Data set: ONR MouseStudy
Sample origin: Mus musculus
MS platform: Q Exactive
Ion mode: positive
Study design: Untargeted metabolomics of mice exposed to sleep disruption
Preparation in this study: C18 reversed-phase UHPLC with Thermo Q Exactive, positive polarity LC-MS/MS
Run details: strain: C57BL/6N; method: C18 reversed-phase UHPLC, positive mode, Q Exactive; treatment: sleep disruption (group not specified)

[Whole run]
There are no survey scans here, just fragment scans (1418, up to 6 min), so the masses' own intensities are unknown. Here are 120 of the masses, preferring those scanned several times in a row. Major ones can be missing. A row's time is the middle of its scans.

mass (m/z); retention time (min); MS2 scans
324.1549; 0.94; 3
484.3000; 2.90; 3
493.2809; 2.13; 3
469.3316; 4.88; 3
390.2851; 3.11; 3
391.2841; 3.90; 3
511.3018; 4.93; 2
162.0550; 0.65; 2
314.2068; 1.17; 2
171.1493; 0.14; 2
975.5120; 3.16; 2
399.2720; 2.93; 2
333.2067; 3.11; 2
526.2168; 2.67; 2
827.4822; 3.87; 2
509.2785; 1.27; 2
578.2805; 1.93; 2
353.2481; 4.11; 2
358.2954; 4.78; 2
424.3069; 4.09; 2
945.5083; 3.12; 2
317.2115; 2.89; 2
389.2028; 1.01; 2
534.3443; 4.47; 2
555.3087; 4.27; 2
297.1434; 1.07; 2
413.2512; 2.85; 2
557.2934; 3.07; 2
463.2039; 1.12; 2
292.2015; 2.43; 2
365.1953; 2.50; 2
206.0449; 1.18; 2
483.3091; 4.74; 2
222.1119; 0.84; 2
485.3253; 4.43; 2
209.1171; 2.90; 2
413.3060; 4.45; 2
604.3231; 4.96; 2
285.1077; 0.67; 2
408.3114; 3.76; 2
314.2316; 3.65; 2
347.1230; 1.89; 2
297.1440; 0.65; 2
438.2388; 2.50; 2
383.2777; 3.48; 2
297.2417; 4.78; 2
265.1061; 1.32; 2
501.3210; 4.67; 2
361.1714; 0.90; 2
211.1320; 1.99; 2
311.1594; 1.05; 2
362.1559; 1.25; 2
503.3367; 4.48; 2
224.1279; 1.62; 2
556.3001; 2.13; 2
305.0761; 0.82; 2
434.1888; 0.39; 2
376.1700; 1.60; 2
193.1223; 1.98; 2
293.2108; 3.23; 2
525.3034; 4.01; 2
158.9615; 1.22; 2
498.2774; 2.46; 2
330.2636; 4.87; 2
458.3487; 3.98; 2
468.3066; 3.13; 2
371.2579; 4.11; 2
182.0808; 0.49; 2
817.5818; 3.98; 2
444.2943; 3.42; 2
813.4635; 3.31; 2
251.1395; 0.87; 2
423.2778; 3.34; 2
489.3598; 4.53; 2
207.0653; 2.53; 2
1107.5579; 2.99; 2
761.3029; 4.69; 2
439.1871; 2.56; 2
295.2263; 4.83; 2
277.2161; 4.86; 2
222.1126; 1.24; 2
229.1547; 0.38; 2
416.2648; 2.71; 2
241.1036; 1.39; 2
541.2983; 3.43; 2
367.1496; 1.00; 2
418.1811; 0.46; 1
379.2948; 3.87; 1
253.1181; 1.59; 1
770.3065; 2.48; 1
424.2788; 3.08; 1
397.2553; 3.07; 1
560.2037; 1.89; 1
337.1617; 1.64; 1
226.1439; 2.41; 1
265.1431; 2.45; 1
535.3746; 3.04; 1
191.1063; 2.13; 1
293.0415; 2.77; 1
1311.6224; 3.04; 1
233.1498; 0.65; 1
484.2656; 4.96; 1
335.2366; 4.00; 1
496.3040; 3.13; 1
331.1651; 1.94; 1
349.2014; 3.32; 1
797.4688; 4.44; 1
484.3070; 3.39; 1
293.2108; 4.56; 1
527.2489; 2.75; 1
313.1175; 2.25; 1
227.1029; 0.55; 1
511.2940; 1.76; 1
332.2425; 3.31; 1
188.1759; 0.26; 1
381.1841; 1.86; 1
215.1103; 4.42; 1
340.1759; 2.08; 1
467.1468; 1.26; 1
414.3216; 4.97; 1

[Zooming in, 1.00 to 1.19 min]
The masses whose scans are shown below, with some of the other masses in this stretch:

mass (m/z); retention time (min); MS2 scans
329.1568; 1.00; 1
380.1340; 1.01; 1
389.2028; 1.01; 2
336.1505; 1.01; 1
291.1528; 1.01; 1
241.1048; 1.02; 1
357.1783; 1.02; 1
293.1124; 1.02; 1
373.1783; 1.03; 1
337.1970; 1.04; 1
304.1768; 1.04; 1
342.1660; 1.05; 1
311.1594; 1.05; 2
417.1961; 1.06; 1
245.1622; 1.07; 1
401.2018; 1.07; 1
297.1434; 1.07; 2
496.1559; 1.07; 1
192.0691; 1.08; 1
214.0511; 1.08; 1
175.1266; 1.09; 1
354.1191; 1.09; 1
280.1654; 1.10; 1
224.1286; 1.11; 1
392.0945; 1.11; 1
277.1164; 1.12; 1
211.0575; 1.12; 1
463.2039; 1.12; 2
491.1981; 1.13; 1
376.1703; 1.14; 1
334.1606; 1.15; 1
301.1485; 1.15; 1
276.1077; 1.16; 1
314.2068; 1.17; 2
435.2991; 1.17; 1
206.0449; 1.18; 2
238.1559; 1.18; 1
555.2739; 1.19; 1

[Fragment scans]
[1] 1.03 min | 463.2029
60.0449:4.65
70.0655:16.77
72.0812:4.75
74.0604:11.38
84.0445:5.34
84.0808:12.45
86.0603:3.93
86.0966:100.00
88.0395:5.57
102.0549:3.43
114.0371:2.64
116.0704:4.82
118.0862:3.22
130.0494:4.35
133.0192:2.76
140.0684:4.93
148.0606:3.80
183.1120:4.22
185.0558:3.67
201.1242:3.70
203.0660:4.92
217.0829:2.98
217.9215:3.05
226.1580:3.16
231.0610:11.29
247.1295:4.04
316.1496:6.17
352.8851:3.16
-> Tentative composition C18H31N4O10+. Confidence 0.63.
Annotated peaks:
- 60.0449 = C2H6NO+
- 70.0655 = C4H8N+
- 72.0812 = C4H10N+
- 74.0604 = C3H8NO+
- 84.0445 = C4H6NO+
- 84.0808 = C5H10N+
- 86.0966 = C5H12N+
- 88.0395 = C3H6NO2+
- 116.0704 = C5H10NO2+
- 130.0494 = C5H8NO3+
- 183.1120 = C9H15N2O2+
- 203.0660 = C7H11N2O5+
- 231.0610 = C8H11N2O6+
- 247.1295 = C10H19N2O5+
- 316.1496 = C13H22N3O6+

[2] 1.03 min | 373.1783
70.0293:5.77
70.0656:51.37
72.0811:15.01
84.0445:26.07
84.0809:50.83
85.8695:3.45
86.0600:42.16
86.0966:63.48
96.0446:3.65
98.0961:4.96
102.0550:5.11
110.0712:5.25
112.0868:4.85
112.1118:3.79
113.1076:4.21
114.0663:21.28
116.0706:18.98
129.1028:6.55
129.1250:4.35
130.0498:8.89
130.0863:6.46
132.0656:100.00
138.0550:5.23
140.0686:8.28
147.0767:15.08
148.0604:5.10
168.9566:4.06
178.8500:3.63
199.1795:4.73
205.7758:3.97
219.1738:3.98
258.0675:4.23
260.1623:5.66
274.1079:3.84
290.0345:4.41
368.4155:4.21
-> Small ions: 132.0656 C5H10NO3+, 130.0498 C5H8NO3+, 129.1028 C6H13N2O+, 116.0706 C5H10NO2+, 110.0712 C5H8N3+, 102.0550 C4H8NO2+, 86.0966 C5H12N+, 86.0600 C4H8NO+, 84.0809 C5H10N+, 84.0445 C4H6NO+, 72.0811 C4H10N+, 70.0656 C4H8N+, 70.0293 C3H4NO+. Commonly read as 86.0966 (leucine or isoleucine immonium), 84.0809 (lysine or pipecolate immonium), 84.0445 (glutamate or glutamine fragment), though other structures fit. No confident formula. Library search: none.

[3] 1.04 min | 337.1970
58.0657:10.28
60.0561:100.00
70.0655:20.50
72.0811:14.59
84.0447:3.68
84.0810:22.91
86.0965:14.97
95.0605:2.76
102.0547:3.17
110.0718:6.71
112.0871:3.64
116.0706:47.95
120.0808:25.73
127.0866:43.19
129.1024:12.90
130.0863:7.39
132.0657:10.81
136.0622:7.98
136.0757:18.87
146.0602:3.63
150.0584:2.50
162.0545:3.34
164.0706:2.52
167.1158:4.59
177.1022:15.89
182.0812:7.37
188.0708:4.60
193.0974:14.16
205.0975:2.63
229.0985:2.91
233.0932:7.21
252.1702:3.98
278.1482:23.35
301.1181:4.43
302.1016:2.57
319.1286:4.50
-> Small ions: 132.0657 C5H10NO3+, 129.1024 C6H13N2O+, 120.0808 C8H10N+, 116.0706 C5H10NO2+, 86.0965 C5H12N+, 84.0810 C5H10N+, 72.0811 C4H10N+, 70.0655 C4H8N+, 58.0657 C3H8N+. Commonly read as 120.0808 (phenylalanine immonium), 84.0810 (lysine or pipecolate immonium), 70.0655 (proline immonium), though other structures fit. Formula candidates: C14H29N2O7+ 0.16. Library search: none.

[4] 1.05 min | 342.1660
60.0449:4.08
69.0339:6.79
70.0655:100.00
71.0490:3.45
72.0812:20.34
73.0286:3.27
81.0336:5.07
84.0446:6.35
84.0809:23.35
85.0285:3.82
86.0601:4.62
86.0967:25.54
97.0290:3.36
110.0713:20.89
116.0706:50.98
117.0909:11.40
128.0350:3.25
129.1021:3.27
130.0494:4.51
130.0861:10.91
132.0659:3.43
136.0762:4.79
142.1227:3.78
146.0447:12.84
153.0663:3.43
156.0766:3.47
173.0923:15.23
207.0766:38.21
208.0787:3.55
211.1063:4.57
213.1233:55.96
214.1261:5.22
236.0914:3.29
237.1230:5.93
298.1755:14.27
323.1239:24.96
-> Tentative composition C15H24N3O6+. This ion alone may not settle the call. Confidence 0.81.
Annotated peaks:
- 60.0449 = C2H6NO+
- 69.0339 = C4H5O+
- 70.0655 = C4H8N+
- 72.0812 = C4H10N+
- 81.0336 = C5H5O+
- 84.0446 = C4H6NO+
- 84.0809 = C5H10N+
- 86.0601 = C4H8NO+
- 86.0967 = C5H12N+
- 110.0713 = C5H8N3+
- 116.0706 = C5H10NO2+
- 117.0909 = C6H13O2+
- 130.0494 = C5H8NO3+
- 130.0861 = C6H12NO2+
- 136.0762 = C8H10NO+
- 146.0447 = C5H8NO4+
- 173.0923 = C7H13N2O3+
- 207.0766 = C10H11N2O3+
- 213.1233 = C10H17N2O3+
- 237.1230 = C12H17N2O3+
- 298.1755 = C14H24N3O4+

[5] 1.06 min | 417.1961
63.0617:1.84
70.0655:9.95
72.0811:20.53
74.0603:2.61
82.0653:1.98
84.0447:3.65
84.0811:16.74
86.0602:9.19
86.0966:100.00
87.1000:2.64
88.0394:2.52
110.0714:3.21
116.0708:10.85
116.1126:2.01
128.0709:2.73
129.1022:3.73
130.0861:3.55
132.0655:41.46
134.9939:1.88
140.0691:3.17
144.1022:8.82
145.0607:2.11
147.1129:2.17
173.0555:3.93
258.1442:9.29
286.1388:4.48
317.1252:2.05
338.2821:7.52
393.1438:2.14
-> Ion C17H29N4O8+, likely [M+H]+ of C17H28N4O8; structure open. Confidence 0.95.
Annotated peaks:
- 70.0655 = C4H8N+
- 72.0811 = C4H10N+
- 84.0811 = C5H10N+
- 86.0602 = C4H8NO+
- 86.0966 = C5H12N+
- 116.0708 = C5H10NO2+
- 132.0655 = C5H10NO3+
- 144.1022 = C7H14NO2+
- 258.1442 = C11H20N3O4+
- 286.1388 = C12H20N3O5+
Chance of each structure for C17H28N4O8 [M+H]+:
- CCC(C)C(NC(=O)C(CC(=O)O)NC(=O)CN)C(=O)N1CC(O)CC1C(=O)O (in silico): 0.15
- CC(C)CC(NC(=O)C(CC(=O)O)NC(=O)CN)C(=O)N1CC(O)CC1C(=O)O (in silico): 0.04
- other: 0.81

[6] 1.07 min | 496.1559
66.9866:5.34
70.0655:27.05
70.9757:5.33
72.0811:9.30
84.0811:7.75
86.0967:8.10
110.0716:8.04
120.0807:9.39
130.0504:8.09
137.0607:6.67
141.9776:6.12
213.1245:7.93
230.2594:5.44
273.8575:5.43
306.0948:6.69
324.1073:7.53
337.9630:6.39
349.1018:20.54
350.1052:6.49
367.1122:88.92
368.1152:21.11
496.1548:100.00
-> Tentative composition C20H23N7NaO7+. Confidence 0.52.
Annotated peaks:
- 70.0655 = C4H8N+
- 72.0811 = C4H10N+
- 84.0811 = C5H10N+
- 86.0967 = C5H12N+
- 110.0716 = C5H8N3+
- 120.0807 = C8H10N+
- 130.0504 = C5H8NO3+
- 137.0607 = C8H9O2+
- 141.9776 = C4NO5+
- 367.1122 = C15H16N6NaO4+
- 496.1548 = precursor

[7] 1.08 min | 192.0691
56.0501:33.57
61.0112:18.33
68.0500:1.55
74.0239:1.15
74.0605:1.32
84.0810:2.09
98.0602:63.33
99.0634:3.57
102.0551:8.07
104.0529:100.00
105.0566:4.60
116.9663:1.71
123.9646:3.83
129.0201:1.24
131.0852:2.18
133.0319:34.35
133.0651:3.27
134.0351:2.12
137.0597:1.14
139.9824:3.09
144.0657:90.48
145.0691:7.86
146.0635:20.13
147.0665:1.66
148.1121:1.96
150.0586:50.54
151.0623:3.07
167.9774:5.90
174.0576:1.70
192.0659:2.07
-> Neutral formula C7H13NO3S ([M+H]+); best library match N-acetyl-dl-methionine, SMILES CSCCC(NC(C)=O)C(=O)O. Ambiguous: CCCC(=O)NC(CS)C(=O)O fits too.
Annotated peaks:
- 56.0501 = C3H6N+
- 61.0112 = C2H5S+
- 74.0239 = C2H4NO2+
- 98.0602 = C5H8NO+
- 102.0551 = C4H8NO2+
- 104.0529 = C4H10NS+
- 133.0319 = C5H9O2S+
- 144.0657 = C6H10NO3+
- 146.0635 = C6H12NOS+
- 150.0586 = C5H12NO2S+
- 174.0576 = C7H12NO2S+

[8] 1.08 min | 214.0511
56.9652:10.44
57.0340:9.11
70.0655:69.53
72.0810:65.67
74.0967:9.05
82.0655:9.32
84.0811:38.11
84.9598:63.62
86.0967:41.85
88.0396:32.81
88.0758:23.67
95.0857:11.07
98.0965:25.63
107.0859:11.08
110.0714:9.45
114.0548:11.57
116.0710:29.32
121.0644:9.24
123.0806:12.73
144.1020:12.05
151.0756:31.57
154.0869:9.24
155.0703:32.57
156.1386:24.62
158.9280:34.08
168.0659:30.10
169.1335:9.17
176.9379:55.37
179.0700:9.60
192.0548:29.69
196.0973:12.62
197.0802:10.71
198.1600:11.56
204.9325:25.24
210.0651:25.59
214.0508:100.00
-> Comes out with scan 7, and the two masses fit one molecule, C7H13NO3S, as [M+H]+ there and [M+Na]+ here. Going by this scan only: Small ions: 88.0396 C3H6NO2+, 57.0340 C3H5O+. No confident formula. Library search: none.

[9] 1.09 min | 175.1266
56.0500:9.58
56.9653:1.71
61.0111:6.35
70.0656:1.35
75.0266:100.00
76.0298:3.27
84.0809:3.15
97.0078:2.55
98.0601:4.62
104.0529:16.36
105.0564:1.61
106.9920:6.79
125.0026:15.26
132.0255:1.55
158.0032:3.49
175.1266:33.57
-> Ion C8H19N2S+, likely [M+H]+ of C8H18N2S; structure open. Confidence 0.70.
Annotated peaks:
- 56.0500 = C3H6N+
- 61.0111 = C2H5S+
- 75.0266 = C3H7S+
- 104.0529 = C4H10NS+
- 175.1266 = precursor
Chance of each structure for C8H18N2S [M+H]+:
- N-(2-methylsulfanylethyl)piperidin-4-amine, CSCCNC1CCNCC1: 0.39
- other: 0.61

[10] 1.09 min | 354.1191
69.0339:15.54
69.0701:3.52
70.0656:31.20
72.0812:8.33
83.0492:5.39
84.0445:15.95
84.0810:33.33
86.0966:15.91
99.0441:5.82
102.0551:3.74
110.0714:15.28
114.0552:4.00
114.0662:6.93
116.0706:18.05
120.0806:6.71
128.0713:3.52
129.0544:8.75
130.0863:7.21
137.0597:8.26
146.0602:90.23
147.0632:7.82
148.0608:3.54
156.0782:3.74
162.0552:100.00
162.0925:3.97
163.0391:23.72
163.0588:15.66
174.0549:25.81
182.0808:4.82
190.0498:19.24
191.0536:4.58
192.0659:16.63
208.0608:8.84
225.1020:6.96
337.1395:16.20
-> Ion C16H20NO8+, likely [M+H]+ of C16H19NO8; structure open. Confidence 0.73.
Annotated peaks:
- 69.0339 = C4H5O+
- 70.0656 = C4H8N+
- 72.0812 = C4H10N+
- 83.0492 = C5H7O+
- 84.0445 = C4H6NO+
- 84.0810 = C5H10N+
- 86.0966 = C5H12N+
- 99.0441 = C5H7O2+
- 114.0552 = C5H8NO2+
- 116.0706 = C5H10NO2+
- 120.0806 = C8H10N+
- 129.0544 = C6H9O3+
- 130.0863 = C6H12NO2+
- 137.0597 = C8H9O2+
- 146.0602 = C9H8NO+
- 162.0552 = C9H8NO2+
- 163.0391 = C9H7O3+
- 174.0549 = C10H8NO2+
- 182.0808 = C9H12NO3+
- 190.0498 = C10H8NO3+
- 192.0659 = C10H10NO3+
- 208.0608 = C10H10NO4+
Chance of each structure for C16H19NO8 [M+H]+:
- 2-oxindole-3-acetyl-glucose, O=C(CC1C(=O)Nc2ccccc21)OC1OC(CO)C(O)C(O)C1O: 0.14
- O=C(Cc1c[nH]c2ccc(O)cc12)OC1C(O)C(O)C(O)C(O)C1O (in silico): 0.10
- other: 0.76

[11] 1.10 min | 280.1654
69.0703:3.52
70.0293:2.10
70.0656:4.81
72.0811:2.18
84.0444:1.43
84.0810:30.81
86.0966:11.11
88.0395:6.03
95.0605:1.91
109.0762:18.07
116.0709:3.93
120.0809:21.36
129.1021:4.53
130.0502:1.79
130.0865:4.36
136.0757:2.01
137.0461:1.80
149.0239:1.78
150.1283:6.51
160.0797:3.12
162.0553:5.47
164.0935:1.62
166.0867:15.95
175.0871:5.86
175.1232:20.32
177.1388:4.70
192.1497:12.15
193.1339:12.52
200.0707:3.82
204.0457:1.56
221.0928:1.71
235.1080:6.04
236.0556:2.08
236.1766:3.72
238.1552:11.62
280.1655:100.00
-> The ion is C14H22N3O3+. Confidence 0.98.
Annotated peaks:
- 69.0703 = C5H9+
- 70.0293 = C3H4NO+
- 70.0656 = C4H8N+
- 72.0811 = C4H10N+
- 84.0444 = C4H6NO+
- 84.0810 = C5H10N+
- 86.0966 = C5H12N+
- 88.0395 = C3H6NO2+
- 95.0605 = C5H7N2+
- 109.0762 = C6H9N2+
- 116.0709 = C5H10NO2+
- 120.0809 = C8H10N+
- 129.1021 = C6H13N2O+
- 130.0502 = C5H8NO3+
- 130.0865 = C6H12NO2+
- 136.0757 = C8H10NO+
- 149.0239 = C8H5O3+
- 150.1283 = C10H16N+
- 162.0553 = C9H8NO2+
- 166.0867 = C9H12NO2+
- 175.0871 = C10H11N2O+
- 175.1232 = C11H15N2+
- 177.1388 = C11H17N2+
- 192.1497 = C11H18N3+
- 193.1339 = C11H17N2O+
- 221.0928 = C11H13N2O3+
- 235.1080 = C12H15N2O3+
- 236.1766 = C13H22N3O+
- 238.1552 = C12H20N3O2+
- 280.1655 = precursor

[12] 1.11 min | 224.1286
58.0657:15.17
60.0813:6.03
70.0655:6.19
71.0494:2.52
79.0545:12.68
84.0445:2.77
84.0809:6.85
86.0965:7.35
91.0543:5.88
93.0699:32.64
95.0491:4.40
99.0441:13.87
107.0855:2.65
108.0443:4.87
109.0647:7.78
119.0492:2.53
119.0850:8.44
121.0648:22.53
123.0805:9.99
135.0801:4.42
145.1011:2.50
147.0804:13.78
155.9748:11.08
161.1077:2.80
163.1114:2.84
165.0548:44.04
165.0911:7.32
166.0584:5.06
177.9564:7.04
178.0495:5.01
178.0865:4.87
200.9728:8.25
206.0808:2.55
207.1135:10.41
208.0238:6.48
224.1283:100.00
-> Tentative composition C12H18NO3+. Confidence 0.58.
Annotated peaks:
- 58.0657 = C3H8N+
- 60.0813 = C3H10N+
- 70.0655 = C4H8N+
- 71.0494 = C4H7O+
- 79.0545 = C6H7+
- 84.0445 = C4H6NO+
- 84.0809 = C5H10N+
- 86.0965 = C5H12N+
- 91.0543 = C7H7+
- 93.0699 = C7H9+
- 95.0491 = C6H7O+
- 99.0441 = C5H7O2+
- 107.0855 = C8H11+
- 108.0443 = C6H6NO+
- 109.0647 = C7H9O+
- 119.0492 = C8H7O+
- 119.0850 = C9H11+
- 121.0648 = C8H9O+
- 123.0805 = C8H11O+
- 135.0801 = C9H11O+
- 145.1011 = C11H13+
- 147.0804 = C10H11O+
- 163.1114 = C11H15O+
- 165.0548 = C9H9O3+
- 165.0911 = C10H13O2+
- 178.0865 = C10H12NO2+
- 224.1283 = precursor

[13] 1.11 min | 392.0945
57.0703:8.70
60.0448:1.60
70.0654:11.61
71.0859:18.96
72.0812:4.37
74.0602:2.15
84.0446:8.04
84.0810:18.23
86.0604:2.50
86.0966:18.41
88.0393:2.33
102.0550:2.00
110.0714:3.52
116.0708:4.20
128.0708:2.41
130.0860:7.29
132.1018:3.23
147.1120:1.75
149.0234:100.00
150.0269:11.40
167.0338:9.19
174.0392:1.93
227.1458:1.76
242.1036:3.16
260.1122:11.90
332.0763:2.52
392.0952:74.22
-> Tentative composition C16H19NNaO9+. This ion alone may not settle the call. Confidence 0.61.
Annotated peaks:
- 57.0703 = C4H9+
- 70.0654 = C4H8N+
- 71.0859 = C5H11+
- 72.0812 = C4H10N+
- 84.0446 = C4H6NO+
- 84.0810 = C5H10N+
- 86.0966 = C5H12N+
- 116.0708 = C5H10NO2+
- 130.0860 = C6H12NO2+
- 149.0234 = C8H5O3+
- 167.0338 = C8H7O4+
- 392.0952 = precursor

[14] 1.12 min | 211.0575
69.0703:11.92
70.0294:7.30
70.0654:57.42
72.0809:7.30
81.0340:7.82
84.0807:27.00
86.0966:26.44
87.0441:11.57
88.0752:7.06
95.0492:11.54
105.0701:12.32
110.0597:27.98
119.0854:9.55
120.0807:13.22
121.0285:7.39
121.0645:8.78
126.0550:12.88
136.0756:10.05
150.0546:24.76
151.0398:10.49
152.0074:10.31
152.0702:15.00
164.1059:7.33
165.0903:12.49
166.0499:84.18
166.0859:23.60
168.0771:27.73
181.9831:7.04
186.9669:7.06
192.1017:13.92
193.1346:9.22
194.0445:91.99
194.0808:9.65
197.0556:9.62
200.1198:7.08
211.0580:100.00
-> Small ions: 87.0441 C4H7O2+, 81.0340 C5H5O+, 69.0703 C5H9+. No confident formula. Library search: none.

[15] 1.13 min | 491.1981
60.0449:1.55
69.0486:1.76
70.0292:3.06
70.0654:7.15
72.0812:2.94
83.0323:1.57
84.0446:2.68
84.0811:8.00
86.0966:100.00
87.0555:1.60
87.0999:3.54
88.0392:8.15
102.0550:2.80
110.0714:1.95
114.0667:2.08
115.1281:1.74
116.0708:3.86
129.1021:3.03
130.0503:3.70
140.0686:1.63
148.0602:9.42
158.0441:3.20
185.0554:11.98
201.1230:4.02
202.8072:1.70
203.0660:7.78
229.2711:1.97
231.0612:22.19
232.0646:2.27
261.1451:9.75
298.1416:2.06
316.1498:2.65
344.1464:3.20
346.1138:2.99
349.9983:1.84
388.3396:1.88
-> Ion C19H31N4O11+, likely [M+H]+ of C19H30N4O11; structure open. Confidence 0.82.
Annotated peaks:
- 70.0654 = C4H8N+
- 84.0811 = C5H10N+
- 86.0966 = C5H12N+
- 88.0392 = C3H6NO2+
- 148.0602 = C5H10NO4+
- 185.0554 = C7H9N2O4+
- 201.1230 = C9H17N2O3+
- 203.0660 = C7H11N2O5+
- 231.0612 = C8H11N2O6+
- 261.1451 = C11H21N2O5+
Chance of each structure for C19H30N4O11 [M+H]+:
- CC(C)CC(NC(=O)C(CC(=O)O)NC(=O)C(N)CC(=O)O)C(=O)NC(CCC(=O)O)C(=O)O (in silico): 0.07
- Asp-Leu-Glu-Asp, CC(C)CC(NC(=O)C(N)CC(=O)O)C(=O)NC(CCC(=O)O)C(=O)NC(CC(=O)O)C(=O)O: 0.03
- other: 0.90

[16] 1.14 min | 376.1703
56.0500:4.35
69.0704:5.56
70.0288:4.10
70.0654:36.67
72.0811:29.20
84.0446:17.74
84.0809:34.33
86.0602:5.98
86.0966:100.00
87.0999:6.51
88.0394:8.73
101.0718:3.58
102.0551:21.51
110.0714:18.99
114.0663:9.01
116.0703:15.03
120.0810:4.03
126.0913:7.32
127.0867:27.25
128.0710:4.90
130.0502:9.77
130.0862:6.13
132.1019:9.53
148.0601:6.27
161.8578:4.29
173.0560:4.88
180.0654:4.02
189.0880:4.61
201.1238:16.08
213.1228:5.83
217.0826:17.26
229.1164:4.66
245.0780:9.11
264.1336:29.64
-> Tentative composition C15H26N3O8+. Confidence 0.56.
Annotated peaks:
- 56.0500 = C3H6N+
- 69.0704 = C5H9+
- 70.0288 = C3H4NO+
- 70.0654 = C4H8N+
- 72.0811 = C4H10N+
- 84.0446 = C4H6NO+
- 84.0809 = C5H10N+
- 86.0602 = C4H8NO+
- 86.0966 = C5H12N+
- 88.0394 = C3H6NO2+
- 102.0551 = C4H8NO2+
- 110.0714 = C5H8N3+
- 114.0663 = C4H8N3O+
- 116.0703 = C5H10NO2+
- 120.0810 = C8H10N+
- 126.0913 = C7H12NO+
- 127.0867 = C6H11N2O+
- 128.0710 = C6H10NO2+
- 130.0502 = C5H8NO3+
- 130.0862 = C6H12NO2+
- 132.1019 = C6H14NO2+
- 148.0601 = C5H10NO4+
- 173.0560 = C6H9N2O4+
- 180.0654 = C9H10NO3+
- 189.0880 = C7H13N2O4+
- 201.1238 = C9H17N2O3+
- 213.1228 = C10H17N2O3+
- 217.0826 = C8H13N2O5+
- 245.0780 = C9H13N2O6+
- 264.1336 = C13H18N3O3+
Chance of each structure for C15H25N3O8 [M+H]+:
- Leu-Asp-Glu, CC(C)CC(N)C(=O)NC(CC(=O)O)C(=O)NC(CCC(=O)O)C(=O)O: 0.21
- Glu-Asp-Leu, CC(C)CC(NC(=O)C(CC(=O)O)NC(=O)C(N)CCC(=O)O)C(=O)O: 0.08
- Ile-Asp-Glu, CCC(C)C(N)C(=O)NC(CC(=O)O)C(=O)NC(CCC(=O)O)C(=O)O: 0.05
- Glu-Asp-Ile, CCC(C)C(NC(=O)C(CC(=O)O)NC(=O)C(N)CCC(=O)O)C(=O)O: 0.05
- Ile-Glu-Asp, CCC(C)C(N)C(=O)NC(CCC(=O)O)C(=O)NC(CC(=O)O)C(=O)O: 0.04
- other: 0.57

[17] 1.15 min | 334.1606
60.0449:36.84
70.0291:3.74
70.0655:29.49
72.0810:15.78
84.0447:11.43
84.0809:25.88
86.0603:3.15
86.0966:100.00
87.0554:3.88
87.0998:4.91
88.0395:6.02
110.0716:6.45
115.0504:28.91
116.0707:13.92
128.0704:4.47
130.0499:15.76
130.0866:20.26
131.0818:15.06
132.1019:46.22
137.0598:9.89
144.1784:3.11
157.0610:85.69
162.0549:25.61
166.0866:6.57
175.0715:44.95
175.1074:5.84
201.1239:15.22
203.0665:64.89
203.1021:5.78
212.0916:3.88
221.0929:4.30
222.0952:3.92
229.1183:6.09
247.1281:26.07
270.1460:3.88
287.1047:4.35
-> [M+H]+ of C13H23N3O7; a weak lead is Ser-Asp-Leu, CC(C)CC(NC(=O)C(CC(=O)O)NC(=O)C(N)CO)C(=O)O or something close to it. Confidence 0.51.
Annotated peaks:
- 60.0449 = C2H6NO+
- 70.0655 = C4H8N+
- 72.0810 = C4H10N+
- 84.0447 = C4H6NO+
- 84.0809 = C5H10N+
- 86.0966 = C5H12N+
- 88.0395 = C3H6NO2+
- 110.0716 = C5H8N3+
- 115.0504 = C4H7N2O2+
- 116.0707 = C5H10NO2+
- 128.0704 = C6H10NO2+
- 130.0499 = C5H8NO3+
- 130.0866 = C6H12NO2+
- 131.0818 = C5H11N2O2+
- 132.1019 = C6H14NO2+
- 137.0598 = C8H9O2+
- 157.0610 = C6H9N2O3+
- 162.0549 = C9H8NO2+
- 166.0866 = C9H12NO2+
- 175.0715 = C6H11N2O4+
- 175.1074 = C7H15N2O3+
- 201.1239 = C9H17N2O3+
- 203.0665 = C7H11N2O5+
- 203.1021 = C8H15N2O4+
- 221.0929 = C11H13N2O3+
- 229.1183 = C10H17N2O4+
- 247.1281 = C10H19N2O5+
Chance of each structure for C13H23N3O7 [M+H]+:
- Ser-Asp-Leu, CC(C)CC(NC(=O)C(CC(=O)O)NC(=O)C(N)CO)C(=O)O: 0.22
- Ser-Asp-Ile, CCC(C)C(NC(=O)C(CC(=O)O)NC(=O)C(N)CO)C(=O)O: 0.08
- other: 0.70

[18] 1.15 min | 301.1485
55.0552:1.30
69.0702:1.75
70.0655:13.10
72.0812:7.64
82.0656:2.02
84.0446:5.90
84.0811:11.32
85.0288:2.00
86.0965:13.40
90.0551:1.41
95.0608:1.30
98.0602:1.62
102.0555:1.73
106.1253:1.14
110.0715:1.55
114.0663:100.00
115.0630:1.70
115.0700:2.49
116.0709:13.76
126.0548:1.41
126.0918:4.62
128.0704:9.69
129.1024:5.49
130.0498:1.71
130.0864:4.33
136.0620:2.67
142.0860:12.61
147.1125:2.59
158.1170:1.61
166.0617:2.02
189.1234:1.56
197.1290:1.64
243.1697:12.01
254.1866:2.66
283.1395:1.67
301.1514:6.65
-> Ion C12H21N4O5+, likely [M+H]+ of C12H20N4O5; structure open. Confidence 0.83.
Annotated peaks:
- 70.0655 = C4H8N+
- 72.0812 = C4H10N+
- 84.0446 = C4H6NO+
- 84.0811 = C5H10N+
- 86.0965 = C5H12N+
- 114.0663 = C4H8N3O+
- 126.0918 = C7H12NO+
- 128.0704 = C6H10NO2+
- 129.1024 = C6H13N2O+
- 130.0864 = C6H12NO2+
- 142.0860 = C7H12NO2+
- 301.1514 = precursor

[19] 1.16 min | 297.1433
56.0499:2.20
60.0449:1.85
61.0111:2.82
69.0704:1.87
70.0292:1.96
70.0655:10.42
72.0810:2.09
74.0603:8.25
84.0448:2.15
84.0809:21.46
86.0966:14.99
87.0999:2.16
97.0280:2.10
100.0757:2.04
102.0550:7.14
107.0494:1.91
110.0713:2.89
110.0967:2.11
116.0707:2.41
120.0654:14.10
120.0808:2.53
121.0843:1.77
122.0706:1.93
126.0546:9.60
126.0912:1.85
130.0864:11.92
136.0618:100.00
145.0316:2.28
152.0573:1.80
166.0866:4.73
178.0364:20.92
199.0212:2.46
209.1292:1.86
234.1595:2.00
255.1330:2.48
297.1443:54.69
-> Tentative composition C14H21N2O5+. A better scan would help confirm this.

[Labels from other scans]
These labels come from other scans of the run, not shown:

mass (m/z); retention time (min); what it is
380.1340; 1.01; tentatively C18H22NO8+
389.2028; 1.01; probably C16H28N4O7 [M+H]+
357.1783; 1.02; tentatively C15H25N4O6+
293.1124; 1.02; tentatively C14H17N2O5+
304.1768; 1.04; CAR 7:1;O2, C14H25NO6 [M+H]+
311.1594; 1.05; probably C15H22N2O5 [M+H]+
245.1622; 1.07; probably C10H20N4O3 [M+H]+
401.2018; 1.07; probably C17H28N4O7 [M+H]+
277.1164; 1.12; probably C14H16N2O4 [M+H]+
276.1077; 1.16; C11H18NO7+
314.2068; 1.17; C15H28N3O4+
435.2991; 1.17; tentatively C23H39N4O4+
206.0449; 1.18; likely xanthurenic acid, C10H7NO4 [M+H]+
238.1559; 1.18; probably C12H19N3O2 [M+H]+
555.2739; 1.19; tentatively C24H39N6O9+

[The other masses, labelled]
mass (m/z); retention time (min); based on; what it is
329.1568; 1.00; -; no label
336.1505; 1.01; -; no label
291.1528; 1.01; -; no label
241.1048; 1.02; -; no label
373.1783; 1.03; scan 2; no label
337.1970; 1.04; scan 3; no label
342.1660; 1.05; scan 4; tentatively C15H24N3O6+
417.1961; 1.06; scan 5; probably C17H28N4O8 [M+H]+
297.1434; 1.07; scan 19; tentatively C14H21N2O5+
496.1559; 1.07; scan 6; tentatively C20H23N7NaO7+
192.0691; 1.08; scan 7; putatively N-acetyl-dl-methionine or an isomer, C7H13NO3S [M+H]+
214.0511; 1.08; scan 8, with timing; probably [M+Na]+ of the molecule that gives 192.0691 (putatively N-acetyl-dl-methionine or an isomer)
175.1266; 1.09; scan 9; probably C8H18N2S [M+H]+
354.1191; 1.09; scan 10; probably C16H19NO8 [M+H]+
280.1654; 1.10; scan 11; C14H22N3O3+
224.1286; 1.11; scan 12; tentatively C12H18NO3+
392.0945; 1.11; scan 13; tentatively C16H19NNaO9+
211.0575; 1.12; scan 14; no label
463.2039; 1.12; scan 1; tentatively C18H31N4O10+
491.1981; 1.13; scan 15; probably C19H30N4O11 [M+H]+
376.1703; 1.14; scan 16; tentatively C15H26N3O8+
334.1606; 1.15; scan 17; tentatively Ser-Asp-Leu or an isomer, C13H23N3O7 [M+H]+
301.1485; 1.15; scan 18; probably C12H20N4O5 [M+H]+

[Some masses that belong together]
- At 1.08 min, 2 masses probably come from one molecule, putatively N-acetyl-dl-methionine or an isomer (C7H13NO3S): 192.0691 [M+H]+ and 214.0511 [M+Na]+.